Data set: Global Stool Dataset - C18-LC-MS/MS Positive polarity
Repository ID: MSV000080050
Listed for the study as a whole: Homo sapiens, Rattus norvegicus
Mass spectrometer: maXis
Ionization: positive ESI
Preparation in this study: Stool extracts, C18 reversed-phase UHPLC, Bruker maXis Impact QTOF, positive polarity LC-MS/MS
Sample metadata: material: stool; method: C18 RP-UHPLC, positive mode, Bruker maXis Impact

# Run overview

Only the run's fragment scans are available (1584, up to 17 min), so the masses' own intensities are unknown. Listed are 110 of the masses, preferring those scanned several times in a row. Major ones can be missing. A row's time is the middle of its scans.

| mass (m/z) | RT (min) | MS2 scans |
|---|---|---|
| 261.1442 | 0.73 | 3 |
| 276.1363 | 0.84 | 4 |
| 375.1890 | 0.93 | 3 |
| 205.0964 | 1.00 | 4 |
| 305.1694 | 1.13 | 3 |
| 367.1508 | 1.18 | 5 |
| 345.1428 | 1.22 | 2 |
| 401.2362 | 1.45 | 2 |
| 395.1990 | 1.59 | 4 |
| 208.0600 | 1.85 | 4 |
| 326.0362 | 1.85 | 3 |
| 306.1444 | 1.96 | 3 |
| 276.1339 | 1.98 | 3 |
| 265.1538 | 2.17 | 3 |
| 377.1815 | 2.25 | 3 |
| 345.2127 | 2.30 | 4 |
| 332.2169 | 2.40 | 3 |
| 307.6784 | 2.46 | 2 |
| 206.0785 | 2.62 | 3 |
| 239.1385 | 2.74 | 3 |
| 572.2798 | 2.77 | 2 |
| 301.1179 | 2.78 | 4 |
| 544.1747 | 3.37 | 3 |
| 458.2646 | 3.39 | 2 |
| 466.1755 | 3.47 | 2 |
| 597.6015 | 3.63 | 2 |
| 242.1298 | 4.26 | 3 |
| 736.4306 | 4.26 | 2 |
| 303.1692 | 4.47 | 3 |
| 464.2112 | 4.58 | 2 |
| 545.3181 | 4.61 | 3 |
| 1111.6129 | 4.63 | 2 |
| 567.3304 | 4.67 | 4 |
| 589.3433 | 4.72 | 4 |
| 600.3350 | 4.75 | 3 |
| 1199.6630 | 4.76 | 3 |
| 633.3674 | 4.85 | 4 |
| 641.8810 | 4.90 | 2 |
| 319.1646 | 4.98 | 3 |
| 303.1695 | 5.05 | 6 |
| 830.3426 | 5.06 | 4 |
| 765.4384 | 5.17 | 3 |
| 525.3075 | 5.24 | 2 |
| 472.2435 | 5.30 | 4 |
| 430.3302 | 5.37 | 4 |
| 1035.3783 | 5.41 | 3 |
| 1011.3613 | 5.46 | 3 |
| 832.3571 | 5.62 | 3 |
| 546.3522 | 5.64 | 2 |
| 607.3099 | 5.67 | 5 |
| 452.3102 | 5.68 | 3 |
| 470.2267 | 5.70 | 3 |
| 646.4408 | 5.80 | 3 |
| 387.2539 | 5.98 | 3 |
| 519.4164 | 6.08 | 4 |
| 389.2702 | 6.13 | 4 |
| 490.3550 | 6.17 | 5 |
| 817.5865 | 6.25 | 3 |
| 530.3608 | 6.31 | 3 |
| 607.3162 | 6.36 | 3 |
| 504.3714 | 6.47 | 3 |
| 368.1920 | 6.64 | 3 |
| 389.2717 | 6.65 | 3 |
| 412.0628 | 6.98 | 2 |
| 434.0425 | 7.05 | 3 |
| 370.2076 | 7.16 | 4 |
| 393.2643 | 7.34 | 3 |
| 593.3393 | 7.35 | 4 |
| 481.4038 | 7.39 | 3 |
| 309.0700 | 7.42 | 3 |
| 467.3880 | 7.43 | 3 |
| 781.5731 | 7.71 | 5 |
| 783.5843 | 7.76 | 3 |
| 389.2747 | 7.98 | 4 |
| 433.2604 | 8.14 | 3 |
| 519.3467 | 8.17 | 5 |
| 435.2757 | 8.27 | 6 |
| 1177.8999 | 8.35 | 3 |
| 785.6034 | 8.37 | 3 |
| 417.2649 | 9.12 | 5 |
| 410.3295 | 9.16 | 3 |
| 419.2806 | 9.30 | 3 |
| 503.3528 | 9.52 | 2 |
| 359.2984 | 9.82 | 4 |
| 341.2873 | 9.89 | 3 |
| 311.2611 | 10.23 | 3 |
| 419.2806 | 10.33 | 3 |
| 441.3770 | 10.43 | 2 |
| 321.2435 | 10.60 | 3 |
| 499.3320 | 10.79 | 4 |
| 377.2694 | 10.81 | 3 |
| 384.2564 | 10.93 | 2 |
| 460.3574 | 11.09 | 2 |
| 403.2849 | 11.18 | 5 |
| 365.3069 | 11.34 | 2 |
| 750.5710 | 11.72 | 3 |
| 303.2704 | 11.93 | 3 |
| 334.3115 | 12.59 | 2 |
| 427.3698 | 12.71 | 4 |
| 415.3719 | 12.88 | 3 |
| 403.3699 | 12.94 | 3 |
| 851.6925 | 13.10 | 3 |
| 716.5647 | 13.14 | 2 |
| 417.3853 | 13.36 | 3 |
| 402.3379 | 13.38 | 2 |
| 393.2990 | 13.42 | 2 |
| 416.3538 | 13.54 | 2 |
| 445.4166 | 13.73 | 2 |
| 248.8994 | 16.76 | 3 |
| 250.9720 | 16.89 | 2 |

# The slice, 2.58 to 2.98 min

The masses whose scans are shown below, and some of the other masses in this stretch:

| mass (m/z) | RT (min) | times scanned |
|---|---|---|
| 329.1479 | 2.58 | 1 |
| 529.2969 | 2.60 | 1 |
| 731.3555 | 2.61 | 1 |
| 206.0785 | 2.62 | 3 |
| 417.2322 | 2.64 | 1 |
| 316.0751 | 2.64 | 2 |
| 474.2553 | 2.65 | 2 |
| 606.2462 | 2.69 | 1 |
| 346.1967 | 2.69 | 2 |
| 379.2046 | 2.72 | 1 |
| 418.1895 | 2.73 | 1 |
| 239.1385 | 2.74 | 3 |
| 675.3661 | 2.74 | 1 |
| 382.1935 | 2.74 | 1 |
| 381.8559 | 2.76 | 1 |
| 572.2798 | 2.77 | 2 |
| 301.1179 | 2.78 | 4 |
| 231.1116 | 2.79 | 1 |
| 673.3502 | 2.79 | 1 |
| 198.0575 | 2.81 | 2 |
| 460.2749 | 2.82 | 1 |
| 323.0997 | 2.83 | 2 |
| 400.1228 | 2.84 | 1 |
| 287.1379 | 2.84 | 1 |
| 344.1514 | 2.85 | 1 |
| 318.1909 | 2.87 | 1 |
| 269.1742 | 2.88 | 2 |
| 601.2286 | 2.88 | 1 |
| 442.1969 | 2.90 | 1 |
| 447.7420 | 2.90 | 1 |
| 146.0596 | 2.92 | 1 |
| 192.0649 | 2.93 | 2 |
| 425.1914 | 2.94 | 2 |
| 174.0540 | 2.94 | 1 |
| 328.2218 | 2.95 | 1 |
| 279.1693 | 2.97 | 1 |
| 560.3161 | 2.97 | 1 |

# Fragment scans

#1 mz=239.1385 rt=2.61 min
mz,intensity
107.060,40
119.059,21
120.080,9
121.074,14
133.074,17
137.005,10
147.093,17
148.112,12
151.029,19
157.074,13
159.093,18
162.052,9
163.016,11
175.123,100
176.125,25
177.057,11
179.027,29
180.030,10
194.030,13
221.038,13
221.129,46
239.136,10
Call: Likely formula C12H18N2O3 ([M+H]+, ion C12H19N2O3+). This scan alone may not settle the call.
Peaks:
m/z 107.060 C6H7N2+ loss of C6H12O3
m/z 120.080 C8H10N+ loss of C4H9NO3
m/z 147.093 C9H11N2+ loss of C3H8O3
m/z 148.112 C10H14N+ loss of C2H5NO3
m/z 159.093 C10H11N2+
m/z 175.123 C11H15N2+ loss of CH2O2 + H2O
m/z 221.129 C12H17N2O2+ loss of H2O

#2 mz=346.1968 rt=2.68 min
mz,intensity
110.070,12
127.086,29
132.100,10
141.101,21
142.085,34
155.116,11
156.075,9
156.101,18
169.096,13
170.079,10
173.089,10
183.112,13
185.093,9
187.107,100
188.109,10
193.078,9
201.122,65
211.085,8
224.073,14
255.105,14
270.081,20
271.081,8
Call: Best ion formula, uncertain: C15H28N3O6+. This scan alone may not settle the call.

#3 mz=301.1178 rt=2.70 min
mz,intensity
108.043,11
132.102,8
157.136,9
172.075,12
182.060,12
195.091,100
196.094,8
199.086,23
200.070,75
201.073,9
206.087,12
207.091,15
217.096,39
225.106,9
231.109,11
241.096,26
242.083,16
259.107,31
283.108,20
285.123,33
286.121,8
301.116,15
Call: Likely formula C16H16N2O4 ([M+H]+, ion C16H17N2O4+). This scan alone may not settle the call.
Peaks:
m/z 172.075 C11H10NO+ loss of C5H7NO3
m/z 182.060 C12H8NO+ loss of C4H9NO3
m/z 195.091 C13H11N2+ loss of C3H6O4
m/z 199.086 C12H11N2O+ loss of C4H6O3
m/z 200.070 C12H10NO2+ loss of C4H7NO2
m/z 207.091 C14H11N2+ loss of C2H6O4
m/z 217.096 C12H13N2O2+ loss of C4H4O2
m/z 242.083 C14H12NO3+ loss of C2H5NO
m/z 259.107 C14H15N2O3+ loss of C2H2O
m/z 283.108 C16H15N2O3+ loss of H2O
m/z 301.116 precursor
Chance of each structure for C16H16N2O4 [M+H]+:
CC(=O)Nc1ccc(O)c(-c2cc(NC(C)=O)ccc2O)c1, p=0.40
CC(=O)Nc1cc(-c2ccc(O)c(NC(C)=O)c2)ccc1O, p=0.08
CC(=O)c1ccc(O)c(-c2cc(C(C)=O)c(N)c(N)c2O)c1, p=0.03
other, p=0.49

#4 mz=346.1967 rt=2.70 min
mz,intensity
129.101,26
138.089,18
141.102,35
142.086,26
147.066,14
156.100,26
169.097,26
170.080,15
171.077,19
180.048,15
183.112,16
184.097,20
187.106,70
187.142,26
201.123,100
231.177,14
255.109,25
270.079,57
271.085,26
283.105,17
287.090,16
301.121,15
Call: Best ion formula, uncertain: C15H28N3O6+. This scan alone may not settle the call.

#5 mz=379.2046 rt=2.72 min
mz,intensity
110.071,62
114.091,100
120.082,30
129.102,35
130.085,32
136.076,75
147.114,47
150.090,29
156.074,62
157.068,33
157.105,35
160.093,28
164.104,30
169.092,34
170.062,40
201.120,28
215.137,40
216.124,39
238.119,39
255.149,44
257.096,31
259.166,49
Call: Low-mass fragments fit 120.082 C8H10N+. Formula: undetermined. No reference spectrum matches.

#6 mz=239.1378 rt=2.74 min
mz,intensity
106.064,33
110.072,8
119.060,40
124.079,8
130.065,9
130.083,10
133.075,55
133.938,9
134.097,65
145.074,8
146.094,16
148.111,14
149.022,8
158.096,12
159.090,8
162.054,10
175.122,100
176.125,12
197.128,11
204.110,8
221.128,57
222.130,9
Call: Precursor loses CH2O2 + H2O to 175.122. Low-mass fragments fit 134.097 C9H12N+. Formula candidates: C10H20N2NaO3+, score 0.13. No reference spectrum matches.

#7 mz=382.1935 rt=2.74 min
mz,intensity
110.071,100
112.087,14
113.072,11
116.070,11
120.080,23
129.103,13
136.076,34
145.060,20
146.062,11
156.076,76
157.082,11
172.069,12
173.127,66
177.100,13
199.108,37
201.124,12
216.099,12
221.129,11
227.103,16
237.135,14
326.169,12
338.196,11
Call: Low-mass fragments fit 145.060 C5H9N2O3+, 116.070 C5H10NO2+, 113.072 C5H9N2O+. Formula: undetermined. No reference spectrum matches.

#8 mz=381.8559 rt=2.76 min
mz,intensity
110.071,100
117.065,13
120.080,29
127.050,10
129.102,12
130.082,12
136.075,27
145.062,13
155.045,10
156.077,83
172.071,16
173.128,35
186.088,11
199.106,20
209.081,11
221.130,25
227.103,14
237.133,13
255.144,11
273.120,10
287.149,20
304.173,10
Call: Low-mass fragments fit 172.071 C6H10N3O3+, 117.065 C4H9N2O2+. Formula: undetermined. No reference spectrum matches.

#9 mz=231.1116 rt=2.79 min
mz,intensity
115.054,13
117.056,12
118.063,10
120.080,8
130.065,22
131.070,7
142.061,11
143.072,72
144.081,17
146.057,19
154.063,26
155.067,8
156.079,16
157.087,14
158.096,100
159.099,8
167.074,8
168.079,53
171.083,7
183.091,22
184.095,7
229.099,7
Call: Precursor loses C2H5NO2 to 156.079. Formula: undetermined. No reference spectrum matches.

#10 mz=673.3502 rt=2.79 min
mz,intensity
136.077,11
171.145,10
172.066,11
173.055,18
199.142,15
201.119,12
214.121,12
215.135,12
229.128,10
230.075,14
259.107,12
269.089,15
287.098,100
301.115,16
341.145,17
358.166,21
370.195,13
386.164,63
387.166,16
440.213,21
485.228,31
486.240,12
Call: Low-mass fragments fit 173.055 C6H9N2O4+, 136.077 C8H10NO+. Formula: undetermined. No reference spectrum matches.

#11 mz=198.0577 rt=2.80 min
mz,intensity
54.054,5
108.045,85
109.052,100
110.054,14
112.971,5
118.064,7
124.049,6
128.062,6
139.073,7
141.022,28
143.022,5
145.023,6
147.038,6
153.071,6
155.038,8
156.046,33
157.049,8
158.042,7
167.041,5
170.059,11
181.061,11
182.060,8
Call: Composition C9H12NO2S+; not identified further. This scan alone may not settle the call.
Peaks:
m/z 108.045 C6H6NO+ loss of C3H6OS
m/z 112.971 C4HO2S+ loss of C5H11N

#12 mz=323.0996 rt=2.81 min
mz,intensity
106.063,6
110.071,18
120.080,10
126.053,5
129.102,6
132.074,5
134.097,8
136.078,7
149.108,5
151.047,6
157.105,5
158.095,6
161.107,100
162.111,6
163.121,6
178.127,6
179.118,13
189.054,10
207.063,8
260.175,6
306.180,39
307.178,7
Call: Elutes with scan 3, and the two masses fit one molecule, C16H16N2O4, as [M+H]+ there and [M+Na]+ here. So this ion is probably C16H16N2NaO4+.

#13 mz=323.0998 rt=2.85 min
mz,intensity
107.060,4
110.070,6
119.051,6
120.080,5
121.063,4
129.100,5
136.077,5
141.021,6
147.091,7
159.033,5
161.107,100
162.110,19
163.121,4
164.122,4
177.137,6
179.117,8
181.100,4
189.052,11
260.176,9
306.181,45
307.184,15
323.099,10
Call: Comes out with scan 3, and together they fit one molecule, C16H16N2O4, as [M+H]+ there and [M+Na]+ here. That would make the ion C16H16N2NaO4+.
Peaks:
m/z 107.060 C6H7N2+
m/z 120.080 C6H11NNa+
m/z 121.063 C6H10NaO+
m/z 136.077 C8H10NO+ loss of C8H6NNaO3
m/z 161.107 C10H13N2+ loss of C6H3NaO4
m/z 189.052 C9H10NaO3+ loss of C7H6N2O
m/z 323.099 precursor

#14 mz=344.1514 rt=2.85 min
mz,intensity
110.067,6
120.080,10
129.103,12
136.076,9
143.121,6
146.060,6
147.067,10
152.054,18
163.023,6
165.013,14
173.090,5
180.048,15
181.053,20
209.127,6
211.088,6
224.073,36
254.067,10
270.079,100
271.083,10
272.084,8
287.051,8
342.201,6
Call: Likely formula C19H21NO5 ([M+H]+, ion C19H22NO5+).
Peaks:
m/z 120.080 C8H10N+
m/z 136.076 C8H10NO+
m/z 146.060 C9H8NO+ loss of C10H14O4
m/z 147.067 C6H11O4+ loss of C13H11NO
m/z 224.073 C14H10NO2+ loss of C5H12O3
m/z 270.079 C15H12NO4+ loss of C4H10O

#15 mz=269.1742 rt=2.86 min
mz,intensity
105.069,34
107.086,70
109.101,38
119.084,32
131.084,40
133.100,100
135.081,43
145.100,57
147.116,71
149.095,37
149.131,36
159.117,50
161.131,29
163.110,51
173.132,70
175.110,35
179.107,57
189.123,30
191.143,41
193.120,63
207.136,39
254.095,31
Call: Composition C15H25O4+; not identified further.

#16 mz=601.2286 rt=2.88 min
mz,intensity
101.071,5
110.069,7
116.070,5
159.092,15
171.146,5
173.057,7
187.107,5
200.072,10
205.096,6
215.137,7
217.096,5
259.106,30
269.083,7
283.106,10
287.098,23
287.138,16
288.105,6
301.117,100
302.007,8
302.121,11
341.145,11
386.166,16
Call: Possibly a dimer of the ion at 301.117. Low-mass fragments fit 116.070 C5H10NO2+, 101.071 C4H9N2O+. Formula: undetermined. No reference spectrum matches.

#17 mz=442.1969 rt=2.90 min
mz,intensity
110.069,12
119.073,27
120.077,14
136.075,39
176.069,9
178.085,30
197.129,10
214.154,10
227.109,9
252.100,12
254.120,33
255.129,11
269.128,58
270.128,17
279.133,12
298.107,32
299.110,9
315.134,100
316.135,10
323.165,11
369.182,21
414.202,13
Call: Best ion formula, uncertain: C23H28N3O6+. This scan alone may not settle the call.
Peaks:
m/z 120.077 C3H10N3O2+
m/z 136.075 C8H10NO+
m/z 178.085 C10H12NO2+
m/z 197.129 C10H17N2O2+
m/z 214.154 C10H20N3O2+
m/z 227.109 C15H15O2+
m/z 252.100 C11H14N3O4+ loss of C12H14O2
m/z 254.120 C16H16NO2+ loss of C7H12N2O4
m/z 269.128 C16H17N2O2+ loss of C7H11NO4
m/z 270.128 C20H16N+
m/z 279.133 C14H19N2O4+ loss of C9H9NO2
m/z 315.134 C17H19N2O4+ loss of C6H9NO2
m/z 323.165 C21H23O3+ loss of C2H5N3O3
m/z 369.182 C21H25N2O4+ loss of C2H3NO2
m/z 414.202 C22H28N3O5+ loss of CO
Chance of each structure for C23H27N3O6 [M+H]+:
CC(C)C1NC(=O)C(N)Cc2ccc(O)c(c2)Oc2ccc(cc2)CC(C(=O)O)NC1=O (in silico), p=0.11
other, p=0.89

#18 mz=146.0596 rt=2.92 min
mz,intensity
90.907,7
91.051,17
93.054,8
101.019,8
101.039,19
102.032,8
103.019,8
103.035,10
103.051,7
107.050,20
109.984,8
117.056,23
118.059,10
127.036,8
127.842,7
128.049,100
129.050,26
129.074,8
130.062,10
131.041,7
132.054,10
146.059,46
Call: Composition C9H8NO+; not identified further. Likely class: Isoquinolines and derivatives. This scan alone may not settle the call.
Peaks:
m/z 101.039 C8H5+ loss of CH3NO
m/z 107.050 C7H7O+ loss of C2HN
m/z 128.049 C9H6N+ loss of H2O
m/z 146.059 precursor

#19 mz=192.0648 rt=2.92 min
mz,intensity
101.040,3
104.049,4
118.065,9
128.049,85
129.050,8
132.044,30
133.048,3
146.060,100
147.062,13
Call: Likely (2-oxo-2,3-dihydro-1H-indol-3-yl)acetic acid, O=C(O)CC1C(O)=Nc2ccccc21 (C10H9NO3, [M+H]+). Likely class: Indoles and derivatives.
Peaks:
m/z 118.065 C8H8N+ loss of C2H2O3
m/z 128.049 C9H6N+ loss of CH2O2 + H2O
m/z 132.044 C8H6NO+ from *C1C(O)=Nc2ccccc21
m/z 146.060 C9H8NO+ loss of CH2O2
Chance of each structure for C10H9NO3 [M+H]+:
(2-oxo-2,3-dihydro-1H-indol-3-yl)acetic acid, O=C(O)CC1C(O)=Nc2ccccc21, p=0.88
other, p=0.12

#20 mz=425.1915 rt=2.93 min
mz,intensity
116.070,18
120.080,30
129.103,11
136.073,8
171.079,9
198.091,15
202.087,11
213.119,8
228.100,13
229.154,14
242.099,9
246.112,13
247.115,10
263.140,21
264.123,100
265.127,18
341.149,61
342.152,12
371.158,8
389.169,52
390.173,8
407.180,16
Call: Best ion formula, uncertain: C20H29N2O8+.
Peaks:
m/z 120.080 C8H10N+
m/z 129.103 C6H13N2O+
m/z 171.079 C7H11N2O3+
m/z 198.091 C13H12NO+
m/z 202.087 C12H12NO2+
m/z 229.154 C11H21N2O3+ loss of C9H8O5
m/z 246.112 C14H16NO3+ loss of C6H13NO5
m/z 247.115 C18H15O+
m/z 263.140 C14H19N2O3+ loss of C6H10O5
m/z 264.123 C14H18NO4+ loss of C6H11NO4
m/z 341.149 C19H21N2O4+
m/z 389.169 C20H25N2O6+ loss of 2 H2O
m/z 407.180 C20H27N2O7+ loss of H2O
Chance of each structure for C20H28N2O8 [M+H]+:
O=C(CNC(Cc1ccccc1)C(=O)N1CCCC1C(=O)O)C(O)C(O)C(O)CO (in silico), p=0.17
other, p=0.83

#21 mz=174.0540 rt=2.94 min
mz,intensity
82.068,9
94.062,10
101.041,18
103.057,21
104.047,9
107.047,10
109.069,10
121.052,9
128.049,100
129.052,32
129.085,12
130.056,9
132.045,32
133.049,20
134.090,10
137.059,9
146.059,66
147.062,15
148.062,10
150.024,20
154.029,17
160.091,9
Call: Likely formula C8H9NO2 ([M+Na]+, ion C8H9NNaO2+). This ion alone may not settle the call.
Peaks:
m/z 104.047 C5H7NNa+ loss of C3H2O2
m/z 107.047 C5H8NaO+ loss of C3HNO
m/z 128.049 C7H7NNa+ loss of CH2O2
m/z 132.045 C8H6NO+
m/z 137.059 C8H9O2+ loss of NNa
m/z 146.059 C7H9NNaO+ loss of CO

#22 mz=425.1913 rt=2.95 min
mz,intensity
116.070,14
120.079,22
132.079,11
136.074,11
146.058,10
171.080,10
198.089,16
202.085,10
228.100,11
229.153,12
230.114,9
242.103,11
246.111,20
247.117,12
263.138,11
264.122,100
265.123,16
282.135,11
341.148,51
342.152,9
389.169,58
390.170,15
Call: Best ion formula, uncertain: C20H29N2O8+.
Peaks:
m/z 116.070 C5H10NO2+
m/z 171.080 C12H11O+
m/z 242.103 C11H16NO5+ loss of C9H13NO3
m/z 247.117 C11H19O6+ loss of C9H10N2O2
m/z 282.135 C14H20NO5+ loss of C6H9NO3
Chance of each structure for C20H28N2O8 [M+H]+:
O=C(CNC(Cc1ccccc1)C(=O)N1CCCC1C(=O)O)C(O)C(O)C(O)CO (in silico), p=0.17
other, p=0.83

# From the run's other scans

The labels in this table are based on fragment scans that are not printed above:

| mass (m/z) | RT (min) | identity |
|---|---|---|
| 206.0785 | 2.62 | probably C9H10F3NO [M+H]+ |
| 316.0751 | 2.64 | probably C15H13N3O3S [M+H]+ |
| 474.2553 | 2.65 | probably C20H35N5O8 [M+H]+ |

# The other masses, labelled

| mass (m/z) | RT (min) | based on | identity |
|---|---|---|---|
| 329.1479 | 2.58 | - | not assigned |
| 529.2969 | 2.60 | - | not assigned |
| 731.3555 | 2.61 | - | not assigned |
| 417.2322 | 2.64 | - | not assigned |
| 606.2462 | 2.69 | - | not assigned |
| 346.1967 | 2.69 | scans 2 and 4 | tentatively C15H28N3O6+ |
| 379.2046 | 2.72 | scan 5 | not assigned |
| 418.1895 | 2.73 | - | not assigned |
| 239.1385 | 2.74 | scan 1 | probably C12H18N2O3 [M+H]+ |
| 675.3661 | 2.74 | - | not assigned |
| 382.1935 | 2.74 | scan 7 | not assigned |
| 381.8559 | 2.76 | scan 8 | not assigned |
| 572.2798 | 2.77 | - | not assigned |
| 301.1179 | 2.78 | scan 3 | probably C16H16N2O4 [M+H]+ |
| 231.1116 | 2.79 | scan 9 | not assigned |
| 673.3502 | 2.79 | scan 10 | not assigned |
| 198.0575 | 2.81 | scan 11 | probably C9H12NO2S+ |
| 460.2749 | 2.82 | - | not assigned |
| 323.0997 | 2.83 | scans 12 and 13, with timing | probably [M+Na]+ of the molecule that gives 301.1179 (C16H16N2O4) |
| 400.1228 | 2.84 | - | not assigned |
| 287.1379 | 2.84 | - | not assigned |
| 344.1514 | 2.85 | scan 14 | probably C19H21NO5 [M+H]+ |
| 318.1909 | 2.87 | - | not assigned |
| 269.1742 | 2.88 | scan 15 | probably C15H25O4+ |
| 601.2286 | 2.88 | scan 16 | not assigned |
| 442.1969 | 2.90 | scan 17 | tentatively C23H28N3O6+ |
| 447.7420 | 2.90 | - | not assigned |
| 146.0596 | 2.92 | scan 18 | probably C9H8NO+ |
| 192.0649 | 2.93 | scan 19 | likely (2-oxo-2,3-dihydro-1H-indol-3-yl)acetic acid, C10H9NO3 [M+H]+ |
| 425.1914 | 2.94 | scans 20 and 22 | tentatively C20H29N2O8+ |
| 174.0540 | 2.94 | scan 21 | probably C8H9NO2 [M+Na]+ |
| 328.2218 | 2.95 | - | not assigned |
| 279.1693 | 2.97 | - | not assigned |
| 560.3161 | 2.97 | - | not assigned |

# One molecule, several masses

- At 2.78 min, 2 masses probably come from one molecule, C16H16N2O4: 301.1179 [M+H]+ and 323.0997 [M+Na]+.